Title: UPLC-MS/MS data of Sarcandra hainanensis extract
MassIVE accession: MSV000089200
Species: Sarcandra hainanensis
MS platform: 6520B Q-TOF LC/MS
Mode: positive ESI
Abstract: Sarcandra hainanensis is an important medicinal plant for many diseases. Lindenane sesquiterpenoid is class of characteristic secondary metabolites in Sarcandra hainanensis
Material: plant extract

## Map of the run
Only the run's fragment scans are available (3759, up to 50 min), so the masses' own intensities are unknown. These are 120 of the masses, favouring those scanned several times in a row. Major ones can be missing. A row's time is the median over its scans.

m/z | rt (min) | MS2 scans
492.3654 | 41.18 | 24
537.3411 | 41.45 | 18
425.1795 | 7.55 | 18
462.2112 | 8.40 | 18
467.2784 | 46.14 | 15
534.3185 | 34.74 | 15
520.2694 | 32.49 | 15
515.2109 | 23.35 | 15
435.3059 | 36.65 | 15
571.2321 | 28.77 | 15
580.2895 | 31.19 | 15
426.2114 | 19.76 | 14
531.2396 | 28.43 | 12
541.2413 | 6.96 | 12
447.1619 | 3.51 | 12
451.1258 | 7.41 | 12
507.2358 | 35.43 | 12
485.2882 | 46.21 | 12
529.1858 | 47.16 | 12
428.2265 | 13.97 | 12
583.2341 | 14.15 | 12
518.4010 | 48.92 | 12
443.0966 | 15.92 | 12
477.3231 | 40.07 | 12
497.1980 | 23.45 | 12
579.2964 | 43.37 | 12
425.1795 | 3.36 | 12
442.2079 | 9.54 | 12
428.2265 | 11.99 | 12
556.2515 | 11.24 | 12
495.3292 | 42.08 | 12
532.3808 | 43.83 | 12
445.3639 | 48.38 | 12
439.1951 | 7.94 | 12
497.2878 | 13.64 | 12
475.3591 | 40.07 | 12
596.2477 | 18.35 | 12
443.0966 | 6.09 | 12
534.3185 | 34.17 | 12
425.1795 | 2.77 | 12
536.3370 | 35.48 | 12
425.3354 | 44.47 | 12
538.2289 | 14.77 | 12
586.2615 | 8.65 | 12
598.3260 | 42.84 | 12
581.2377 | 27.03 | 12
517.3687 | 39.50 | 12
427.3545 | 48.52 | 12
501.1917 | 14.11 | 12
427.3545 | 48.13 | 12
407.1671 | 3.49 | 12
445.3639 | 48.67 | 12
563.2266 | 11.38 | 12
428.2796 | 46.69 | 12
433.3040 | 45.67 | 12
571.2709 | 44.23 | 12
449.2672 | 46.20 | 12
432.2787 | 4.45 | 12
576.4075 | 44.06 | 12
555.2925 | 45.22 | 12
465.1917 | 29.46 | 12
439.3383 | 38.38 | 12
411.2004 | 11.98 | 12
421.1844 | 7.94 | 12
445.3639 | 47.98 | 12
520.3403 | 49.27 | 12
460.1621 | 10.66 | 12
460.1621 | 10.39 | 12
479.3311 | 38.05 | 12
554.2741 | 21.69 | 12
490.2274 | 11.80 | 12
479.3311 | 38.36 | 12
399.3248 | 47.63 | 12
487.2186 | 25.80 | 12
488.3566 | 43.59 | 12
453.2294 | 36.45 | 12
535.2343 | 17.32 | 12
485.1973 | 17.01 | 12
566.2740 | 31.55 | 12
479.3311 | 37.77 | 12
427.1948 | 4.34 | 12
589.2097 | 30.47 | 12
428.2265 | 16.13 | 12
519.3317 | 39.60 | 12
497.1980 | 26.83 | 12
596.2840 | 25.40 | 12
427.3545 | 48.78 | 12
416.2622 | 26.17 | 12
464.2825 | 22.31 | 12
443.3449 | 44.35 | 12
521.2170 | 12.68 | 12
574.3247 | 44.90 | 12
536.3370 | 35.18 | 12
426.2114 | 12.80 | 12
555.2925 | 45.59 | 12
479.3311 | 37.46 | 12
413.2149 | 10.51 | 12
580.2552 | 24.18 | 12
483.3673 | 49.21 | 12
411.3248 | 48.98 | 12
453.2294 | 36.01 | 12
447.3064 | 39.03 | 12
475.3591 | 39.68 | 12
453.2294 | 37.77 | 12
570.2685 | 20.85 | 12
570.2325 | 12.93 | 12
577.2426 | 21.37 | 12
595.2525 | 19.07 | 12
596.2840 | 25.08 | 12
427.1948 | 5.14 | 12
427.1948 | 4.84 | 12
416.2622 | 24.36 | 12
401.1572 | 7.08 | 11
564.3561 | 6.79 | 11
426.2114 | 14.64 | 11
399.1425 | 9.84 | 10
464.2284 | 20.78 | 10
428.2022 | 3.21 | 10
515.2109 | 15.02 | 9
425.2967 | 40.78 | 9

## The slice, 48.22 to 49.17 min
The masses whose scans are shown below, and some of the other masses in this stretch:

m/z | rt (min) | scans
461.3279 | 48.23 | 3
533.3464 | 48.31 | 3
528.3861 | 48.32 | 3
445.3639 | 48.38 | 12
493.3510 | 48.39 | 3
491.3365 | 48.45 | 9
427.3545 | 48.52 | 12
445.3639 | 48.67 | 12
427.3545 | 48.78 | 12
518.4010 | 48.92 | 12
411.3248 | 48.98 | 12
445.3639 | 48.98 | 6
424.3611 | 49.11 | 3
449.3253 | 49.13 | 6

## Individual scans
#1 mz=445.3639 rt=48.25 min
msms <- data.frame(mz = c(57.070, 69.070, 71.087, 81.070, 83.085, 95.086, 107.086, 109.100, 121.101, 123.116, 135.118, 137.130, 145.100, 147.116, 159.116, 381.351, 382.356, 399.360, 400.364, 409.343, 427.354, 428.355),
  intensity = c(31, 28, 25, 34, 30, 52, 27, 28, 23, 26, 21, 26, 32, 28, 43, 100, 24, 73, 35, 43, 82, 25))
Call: C29H49O3+; most likely C29H48O3 as [M+H]+. No structure assigned. (p = 0.73).
Peak formulas, by exact mass: 427.354: C29H47O2+ (H2O lost); 409.343: C29H45O+ (2 H2O lost); 399.360: C28H47O+ (CH2O2 lost); 381.351: C28H45+ (CH2O2 + H2O lost); 159.116: C12H15+; 147.116: C11H15+; 145.100: C11H13+; 123.116: C9H15+; 121.101: C9H13+; 109.100: C8H13+; 107.086: C8H11+; 95.086: C7H11+; 83.085: C6H11+; 81.070: C6H9+; 69.070: C5H9+; 57.070: C4H9+

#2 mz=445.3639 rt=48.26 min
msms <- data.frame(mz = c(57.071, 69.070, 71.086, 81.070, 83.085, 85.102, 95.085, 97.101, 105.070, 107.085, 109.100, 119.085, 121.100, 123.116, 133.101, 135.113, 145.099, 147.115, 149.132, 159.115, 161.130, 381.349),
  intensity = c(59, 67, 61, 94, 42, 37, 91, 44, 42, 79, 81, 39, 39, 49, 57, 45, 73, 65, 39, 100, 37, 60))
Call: C29H49O3+; most likely C29H48O3 as [M+H]+. No structure assigned. (p = 0.82).
Peak formulas, by exact mass: 381.349: C28H45+ (CH2O2 + H2O lost); 159.115: C12H15+; 149.132: C11H17+; 145.099: C11H13+; 133.101: C10H13+; 123.116: C9H15+; 121.100: C9H13+; 119.085: C9H11+; 109.100: C8H13+; 107.085: C8H11+; 105.070: C8H9+; 97.101: C7H13+; 95.085: C7H11+; 83.085: C6H11+; 81.070: C6H9+; 71.086: C5H11+; 69.070: C5H9+; 57.071: C4H9+

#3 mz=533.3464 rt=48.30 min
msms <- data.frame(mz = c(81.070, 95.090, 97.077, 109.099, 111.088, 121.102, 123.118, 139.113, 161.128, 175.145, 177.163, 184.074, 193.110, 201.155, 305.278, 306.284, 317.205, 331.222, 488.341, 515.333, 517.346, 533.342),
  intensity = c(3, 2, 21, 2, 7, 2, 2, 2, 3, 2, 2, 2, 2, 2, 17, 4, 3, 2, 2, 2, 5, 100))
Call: Small ions: 81.070 C6H9+. No confident formula. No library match.

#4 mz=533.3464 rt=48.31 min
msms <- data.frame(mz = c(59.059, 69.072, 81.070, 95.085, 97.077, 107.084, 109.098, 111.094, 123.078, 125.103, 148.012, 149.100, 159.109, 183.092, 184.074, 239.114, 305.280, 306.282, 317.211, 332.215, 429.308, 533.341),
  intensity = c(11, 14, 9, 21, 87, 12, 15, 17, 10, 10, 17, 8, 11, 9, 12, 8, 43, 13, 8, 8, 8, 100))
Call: Small ions: 97.077 C5H9N2+, 95.085 C7H11+, 81.070 C6H9+, 59.059 C2H7N2+. No confident formula. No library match.

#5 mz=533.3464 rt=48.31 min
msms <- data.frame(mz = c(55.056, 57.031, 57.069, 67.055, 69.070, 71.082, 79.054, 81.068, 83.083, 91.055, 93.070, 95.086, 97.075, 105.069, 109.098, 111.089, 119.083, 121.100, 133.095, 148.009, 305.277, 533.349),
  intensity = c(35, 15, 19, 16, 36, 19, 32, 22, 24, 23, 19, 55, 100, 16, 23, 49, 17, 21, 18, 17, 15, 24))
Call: Small ions: 105.069 C8H9+, 97.075 C5H9N2+, 95.086 C7H11+, 93.070 C7H9+, 79.054 C6H7+, 69.070 C5H9+, 67.055 C5H7+, 57.069 C4H9+. No confident formula. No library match.

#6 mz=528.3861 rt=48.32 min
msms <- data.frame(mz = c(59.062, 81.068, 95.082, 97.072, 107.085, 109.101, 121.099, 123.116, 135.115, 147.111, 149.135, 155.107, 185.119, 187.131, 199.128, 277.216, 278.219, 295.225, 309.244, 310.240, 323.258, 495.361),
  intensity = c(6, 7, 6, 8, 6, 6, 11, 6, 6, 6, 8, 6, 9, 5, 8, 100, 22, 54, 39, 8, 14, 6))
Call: Small ions: 155.107 C9H15O2+, 147.111 C6H15N2O2+, 123.116 C9H15+, 109.101 C8H13+, 107.085 C8H11+. No confident formula. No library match.

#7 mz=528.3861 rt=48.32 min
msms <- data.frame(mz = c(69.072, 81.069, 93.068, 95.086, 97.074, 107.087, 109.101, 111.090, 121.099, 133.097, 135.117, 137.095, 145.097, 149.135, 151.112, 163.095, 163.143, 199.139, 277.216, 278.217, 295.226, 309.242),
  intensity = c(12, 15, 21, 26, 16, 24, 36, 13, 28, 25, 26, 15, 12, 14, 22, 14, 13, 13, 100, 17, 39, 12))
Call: Small ions: 163.143 C7H19N2O2+, 135.117 C10H15+, 109.101 C8H13+, 95.086 C7H11+, 81.069 C6H9+. No confident formula. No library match.

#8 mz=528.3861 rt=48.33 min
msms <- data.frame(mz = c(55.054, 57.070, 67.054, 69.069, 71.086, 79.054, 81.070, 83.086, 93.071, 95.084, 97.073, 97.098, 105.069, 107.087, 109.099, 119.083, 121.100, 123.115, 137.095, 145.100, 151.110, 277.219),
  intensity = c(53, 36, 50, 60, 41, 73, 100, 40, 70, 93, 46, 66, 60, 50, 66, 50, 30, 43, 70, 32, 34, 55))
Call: Small ions: 121.100 C9H13+, 83.086 C6H11+, 81.070 C6H9+, 79.054 C6H7+, 71.086 C5H11+, 69.069 C5H9+, 67.054 C5H7+, 57.070 C4H9+, 55.054 C4H7+. No confident formula. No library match.

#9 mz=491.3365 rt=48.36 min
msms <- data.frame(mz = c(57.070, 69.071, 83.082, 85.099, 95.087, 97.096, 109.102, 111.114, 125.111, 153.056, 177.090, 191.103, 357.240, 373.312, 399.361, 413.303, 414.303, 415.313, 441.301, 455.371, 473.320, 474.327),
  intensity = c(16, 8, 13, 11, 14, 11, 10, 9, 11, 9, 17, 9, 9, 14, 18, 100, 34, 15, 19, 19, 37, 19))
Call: Ion formula probably C29H47O6+. (p = 0.57).
Peak formulas, by exact mass: 473.320: C29H45O5+ (H2O lost); 441.301: C28H41O4+; 413.303: C27H41O3+ (C2H6O3 lost); 357.240: C23H33O3+; 177.090: C11H13O2+; 109.102: C8H13+; 57.070: C4H9+

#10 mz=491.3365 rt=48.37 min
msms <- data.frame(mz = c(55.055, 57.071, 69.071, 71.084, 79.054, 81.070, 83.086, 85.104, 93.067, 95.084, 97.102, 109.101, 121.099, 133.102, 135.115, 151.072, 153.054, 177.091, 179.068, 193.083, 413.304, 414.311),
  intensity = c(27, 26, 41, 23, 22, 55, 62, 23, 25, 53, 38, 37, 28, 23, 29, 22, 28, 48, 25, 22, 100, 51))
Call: Small ions: 109.101 C8H13+, 97.102 C7H13+, 83.086 C6H11+, 81.070 C6H9+, 79.054 C6H7+, 71.084 C5H11+, 57.071 C4H9+, 55.055 C4H7+. No confident formula. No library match.

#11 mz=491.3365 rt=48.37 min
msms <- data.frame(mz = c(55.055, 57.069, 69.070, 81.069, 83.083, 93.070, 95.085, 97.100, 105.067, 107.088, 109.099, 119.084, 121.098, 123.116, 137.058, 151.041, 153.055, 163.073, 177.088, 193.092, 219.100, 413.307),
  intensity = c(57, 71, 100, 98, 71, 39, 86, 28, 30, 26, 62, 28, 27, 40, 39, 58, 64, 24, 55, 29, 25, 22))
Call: Small ions: 97.100 C7H13+, 95.085 C7H11+, 93.070 C7H9+, 81.069 C6H9+, 69.070 C5H9+, 57.069 C4H9+, 55.055 C4H7+. No confident formula. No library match.

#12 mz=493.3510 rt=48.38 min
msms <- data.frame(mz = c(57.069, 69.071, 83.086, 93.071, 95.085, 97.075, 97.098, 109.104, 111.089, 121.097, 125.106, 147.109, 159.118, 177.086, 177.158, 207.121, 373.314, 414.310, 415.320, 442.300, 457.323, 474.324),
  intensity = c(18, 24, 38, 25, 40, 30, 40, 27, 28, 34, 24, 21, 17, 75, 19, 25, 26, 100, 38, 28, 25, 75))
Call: Small ions: 97.075 C5H9N2+, 95.085 C7H11+, 83.086 C6H11+, 57.069 C4H9+. No confident formula. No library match.

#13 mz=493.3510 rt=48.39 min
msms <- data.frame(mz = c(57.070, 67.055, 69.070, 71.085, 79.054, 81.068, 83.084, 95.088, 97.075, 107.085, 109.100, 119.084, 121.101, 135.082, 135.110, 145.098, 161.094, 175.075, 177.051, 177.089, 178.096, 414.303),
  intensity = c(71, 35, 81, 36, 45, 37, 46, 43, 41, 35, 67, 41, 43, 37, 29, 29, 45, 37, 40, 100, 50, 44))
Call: Small ions: 121.101 C9H13+, 119.084 C9H11+, 109.100 C8H13+, 107.085 C8H11+, 83.084 C6H11+, 79.054 C6H7+, 71.085 C5H11+, 69.070 C5H9+, 67.055 C5H7+, 57.070 C4H9+. No confident formula. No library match.

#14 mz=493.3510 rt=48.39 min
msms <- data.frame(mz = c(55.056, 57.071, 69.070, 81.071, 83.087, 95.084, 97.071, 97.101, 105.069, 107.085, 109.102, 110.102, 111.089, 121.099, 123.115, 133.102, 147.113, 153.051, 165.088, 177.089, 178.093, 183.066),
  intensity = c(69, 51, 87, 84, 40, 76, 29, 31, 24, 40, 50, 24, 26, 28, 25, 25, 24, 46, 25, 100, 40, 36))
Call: Small ions: 133.102 C10H13+, 109.102 C8H13+, 107.085 C8H11+, 105.069 C8H9+, 97.101 C7H13+, 81.071 C6H9+, 69.070 C5H9+, 57.071 C4H9+. No confident formula. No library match.

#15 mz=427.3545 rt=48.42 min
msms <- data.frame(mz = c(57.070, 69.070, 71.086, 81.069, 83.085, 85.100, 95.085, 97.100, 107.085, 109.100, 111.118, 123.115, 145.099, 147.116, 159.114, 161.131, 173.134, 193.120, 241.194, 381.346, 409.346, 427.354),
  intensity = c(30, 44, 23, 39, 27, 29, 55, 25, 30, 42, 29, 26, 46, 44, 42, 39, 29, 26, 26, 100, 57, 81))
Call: Ion formula C29H47O2+; adduct and structure open. (p = 0.99).
Peak formulas, by exact mass: 427.354: C29H47O2+ precursor; 409.346: C29H45O+ (H2O lost); 241.194: C18H25+; 161.131: C12H17+; 147.116: C11H15+; 109.100: C8H13+; 107.085: C8H11+; 97.100: C7H13+; 95.085: C7H11+; 85.100: C6H13+; 83.085: C6H11+; 81.069: C6H9+; 71.086: C5H11+; 69.070: C5H9+; 57.070: C4H9+

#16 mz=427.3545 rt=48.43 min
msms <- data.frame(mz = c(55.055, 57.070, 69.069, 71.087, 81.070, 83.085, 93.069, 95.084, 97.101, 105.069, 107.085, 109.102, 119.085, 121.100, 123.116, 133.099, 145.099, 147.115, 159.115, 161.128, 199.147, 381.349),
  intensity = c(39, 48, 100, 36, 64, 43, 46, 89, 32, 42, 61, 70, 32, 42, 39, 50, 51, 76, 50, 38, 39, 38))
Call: Ion formula C29H47O2+; adduct and structure open. (p = 0.97).
Peak formulas, by exact mass: 381.349: C28H45+ (CH2O2 lost); 199.147: C15H19+; 159.115: C12H15+; 147.115: C11H15+; 145.099: C11H13+; 133.099: C10H13+; 123.116: C9H15+; 121.100: C9H13+; 119.085: C9H11+; 109.102: C8H13+; 107.085: C8H11+; 105.069: C8H9+; 97.101: C7H13+; 95.084: C7H11+; 93.069: C7H9+; 83.085: C6H11+; 81.070: C6H9+; 69.069: C5H9+; 57.070: C4H9+; 55.055: C4H7+

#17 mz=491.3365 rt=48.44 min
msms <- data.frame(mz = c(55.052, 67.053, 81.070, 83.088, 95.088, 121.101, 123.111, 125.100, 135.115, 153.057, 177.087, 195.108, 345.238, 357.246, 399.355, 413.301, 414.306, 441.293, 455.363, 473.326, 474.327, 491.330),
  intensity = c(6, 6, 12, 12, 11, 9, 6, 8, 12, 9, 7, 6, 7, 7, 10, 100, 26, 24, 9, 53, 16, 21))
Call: Ion formula probably C29H47O6+. (p = 0.59).
Peak formulas, by exact mass: 491.330: C29H47O6+ precursor; 473.326: C29H45O5+ (H2O lost); 413.301: C27H41O3+ (C2H6O3 lost); 345.238: C22H33O3+; 135.115: C10H15+; 121.101: C9H13+; 81.070: C6H9+; 67.053: C5H7+

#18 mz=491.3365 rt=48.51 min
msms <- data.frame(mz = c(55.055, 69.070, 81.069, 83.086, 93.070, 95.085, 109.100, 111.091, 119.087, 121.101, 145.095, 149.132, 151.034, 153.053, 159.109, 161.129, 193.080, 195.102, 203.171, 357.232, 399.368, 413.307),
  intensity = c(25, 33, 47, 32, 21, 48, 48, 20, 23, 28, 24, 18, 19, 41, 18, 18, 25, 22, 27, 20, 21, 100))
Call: Small ions: 149.132 C11H17+, 145.095 C6H13N2O2+, 121.101 C9H13+, 95.085 C7H11+, 93.070 C7H9+, 83.086 C6H11+, 69.070 C5H9+, 55.055 C4H7+. No confident formula. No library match.

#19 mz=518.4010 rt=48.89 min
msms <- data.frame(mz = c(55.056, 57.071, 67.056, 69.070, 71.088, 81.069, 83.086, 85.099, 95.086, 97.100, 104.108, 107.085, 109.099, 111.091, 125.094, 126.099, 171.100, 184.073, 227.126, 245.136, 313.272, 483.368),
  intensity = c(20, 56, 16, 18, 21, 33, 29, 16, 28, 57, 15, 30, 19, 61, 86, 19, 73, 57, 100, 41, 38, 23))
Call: Small ions: 107.085 C8H11+, 104.108 C5H14NO+, 97.100 C7H13+, 95.086 C7H11+, 83.086 C6H11+, 81.069 C6H9+, 69.070 C5H9+, 57.071 C4H9+. Ranked ion formulas (unconfirmed): C28H56NO7+ 0.28. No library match.

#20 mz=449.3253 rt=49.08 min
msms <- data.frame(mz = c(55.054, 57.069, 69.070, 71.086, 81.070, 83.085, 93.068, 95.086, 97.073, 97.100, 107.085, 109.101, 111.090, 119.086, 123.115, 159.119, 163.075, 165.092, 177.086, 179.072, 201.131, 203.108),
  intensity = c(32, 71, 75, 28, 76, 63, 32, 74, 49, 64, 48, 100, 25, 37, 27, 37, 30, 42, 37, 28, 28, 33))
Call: Ion formula probably C27H45O5+.

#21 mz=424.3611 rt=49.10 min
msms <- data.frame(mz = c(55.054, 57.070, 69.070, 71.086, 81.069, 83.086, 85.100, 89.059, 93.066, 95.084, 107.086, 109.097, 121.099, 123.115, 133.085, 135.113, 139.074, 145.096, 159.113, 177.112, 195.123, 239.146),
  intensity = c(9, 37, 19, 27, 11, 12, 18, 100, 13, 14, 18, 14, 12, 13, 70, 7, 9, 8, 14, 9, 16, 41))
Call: [M+NH4]+ of C22H46O6; a weak lead is Laureth-5, CCCCCCCCCCCCOCCOCCOCCOCCOCCO or something close to it. (p = 0.57).
Peak formulas, by exact mass: 239.146: C10H23O6+; 195.123: C8H19O5+; 139.074: C8H11O2+; 95.084: C7H11+; 85.100: C6H13+; 81.069: C6H9+; 71.086: C5H11+; 69.070: C5H9+; 57.070: C4H9+; 55.054: C4H7+
Possible structures for C22H46O6 [M+NH4]+ (probability): Laureth-5, CCCCCCCCCCCCOCCOCCOCCOCCOCCO: 0.43; other: 0.57

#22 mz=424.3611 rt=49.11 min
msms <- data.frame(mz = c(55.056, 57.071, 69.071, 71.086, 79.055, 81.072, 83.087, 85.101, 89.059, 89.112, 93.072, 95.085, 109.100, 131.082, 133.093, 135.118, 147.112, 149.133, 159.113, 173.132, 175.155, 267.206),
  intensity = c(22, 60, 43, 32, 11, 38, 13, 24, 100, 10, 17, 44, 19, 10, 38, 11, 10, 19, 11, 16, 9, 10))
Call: Ion formula probably C22H50NO6+. The call may need more than this one scan.

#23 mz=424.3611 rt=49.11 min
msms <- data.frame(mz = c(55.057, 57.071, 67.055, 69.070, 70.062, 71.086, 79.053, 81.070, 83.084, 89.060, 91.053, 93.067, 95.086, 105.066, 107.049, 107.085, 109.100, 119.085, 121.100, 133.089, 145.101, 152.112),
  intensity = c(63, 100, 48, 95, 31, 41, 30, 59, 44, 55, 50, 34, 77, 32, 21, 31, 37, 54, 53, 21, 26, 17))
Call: Small ions: 145.101 C11H13+, 119.085 C9H11+, 109.100 C8H13+, 107.085 C8H11+, 107.049 C7H7O+, 95.086 C7H11+, 89.060 C4H9O2+, 81.070 C6H9+, 71.086 C5H11+, 69.070 C5H9+, 57.071 C4H9+. No confident formula. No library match.

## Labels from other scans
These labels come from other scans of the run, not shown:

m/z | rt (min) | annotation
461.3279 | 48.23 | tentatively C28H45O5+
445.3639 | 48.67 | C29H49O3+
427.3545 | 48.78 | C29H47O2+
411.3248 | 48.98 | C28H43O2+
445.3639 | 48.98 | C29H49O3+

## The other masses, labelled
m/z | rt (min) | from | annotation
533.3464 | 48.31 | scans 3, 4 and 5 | unassigned
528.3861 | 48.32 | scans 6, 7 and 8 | unassigned
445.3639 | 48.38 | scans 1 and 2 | probably C29H48O3 [M+H]+
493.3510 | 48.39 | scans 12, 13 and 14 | unassigned
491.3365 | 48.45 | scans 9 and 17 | tentatively C29H47O6+
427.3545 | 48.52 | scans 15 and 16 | C29H47O2+
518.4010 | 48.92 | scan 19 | unassigned
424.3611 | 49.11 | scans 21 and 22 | tentatively Laureth-5 or an isomer, C22H46O6 [M+NH4]+, usually a lab contaminant
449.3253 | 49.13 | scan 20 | tentatively C27H45O5+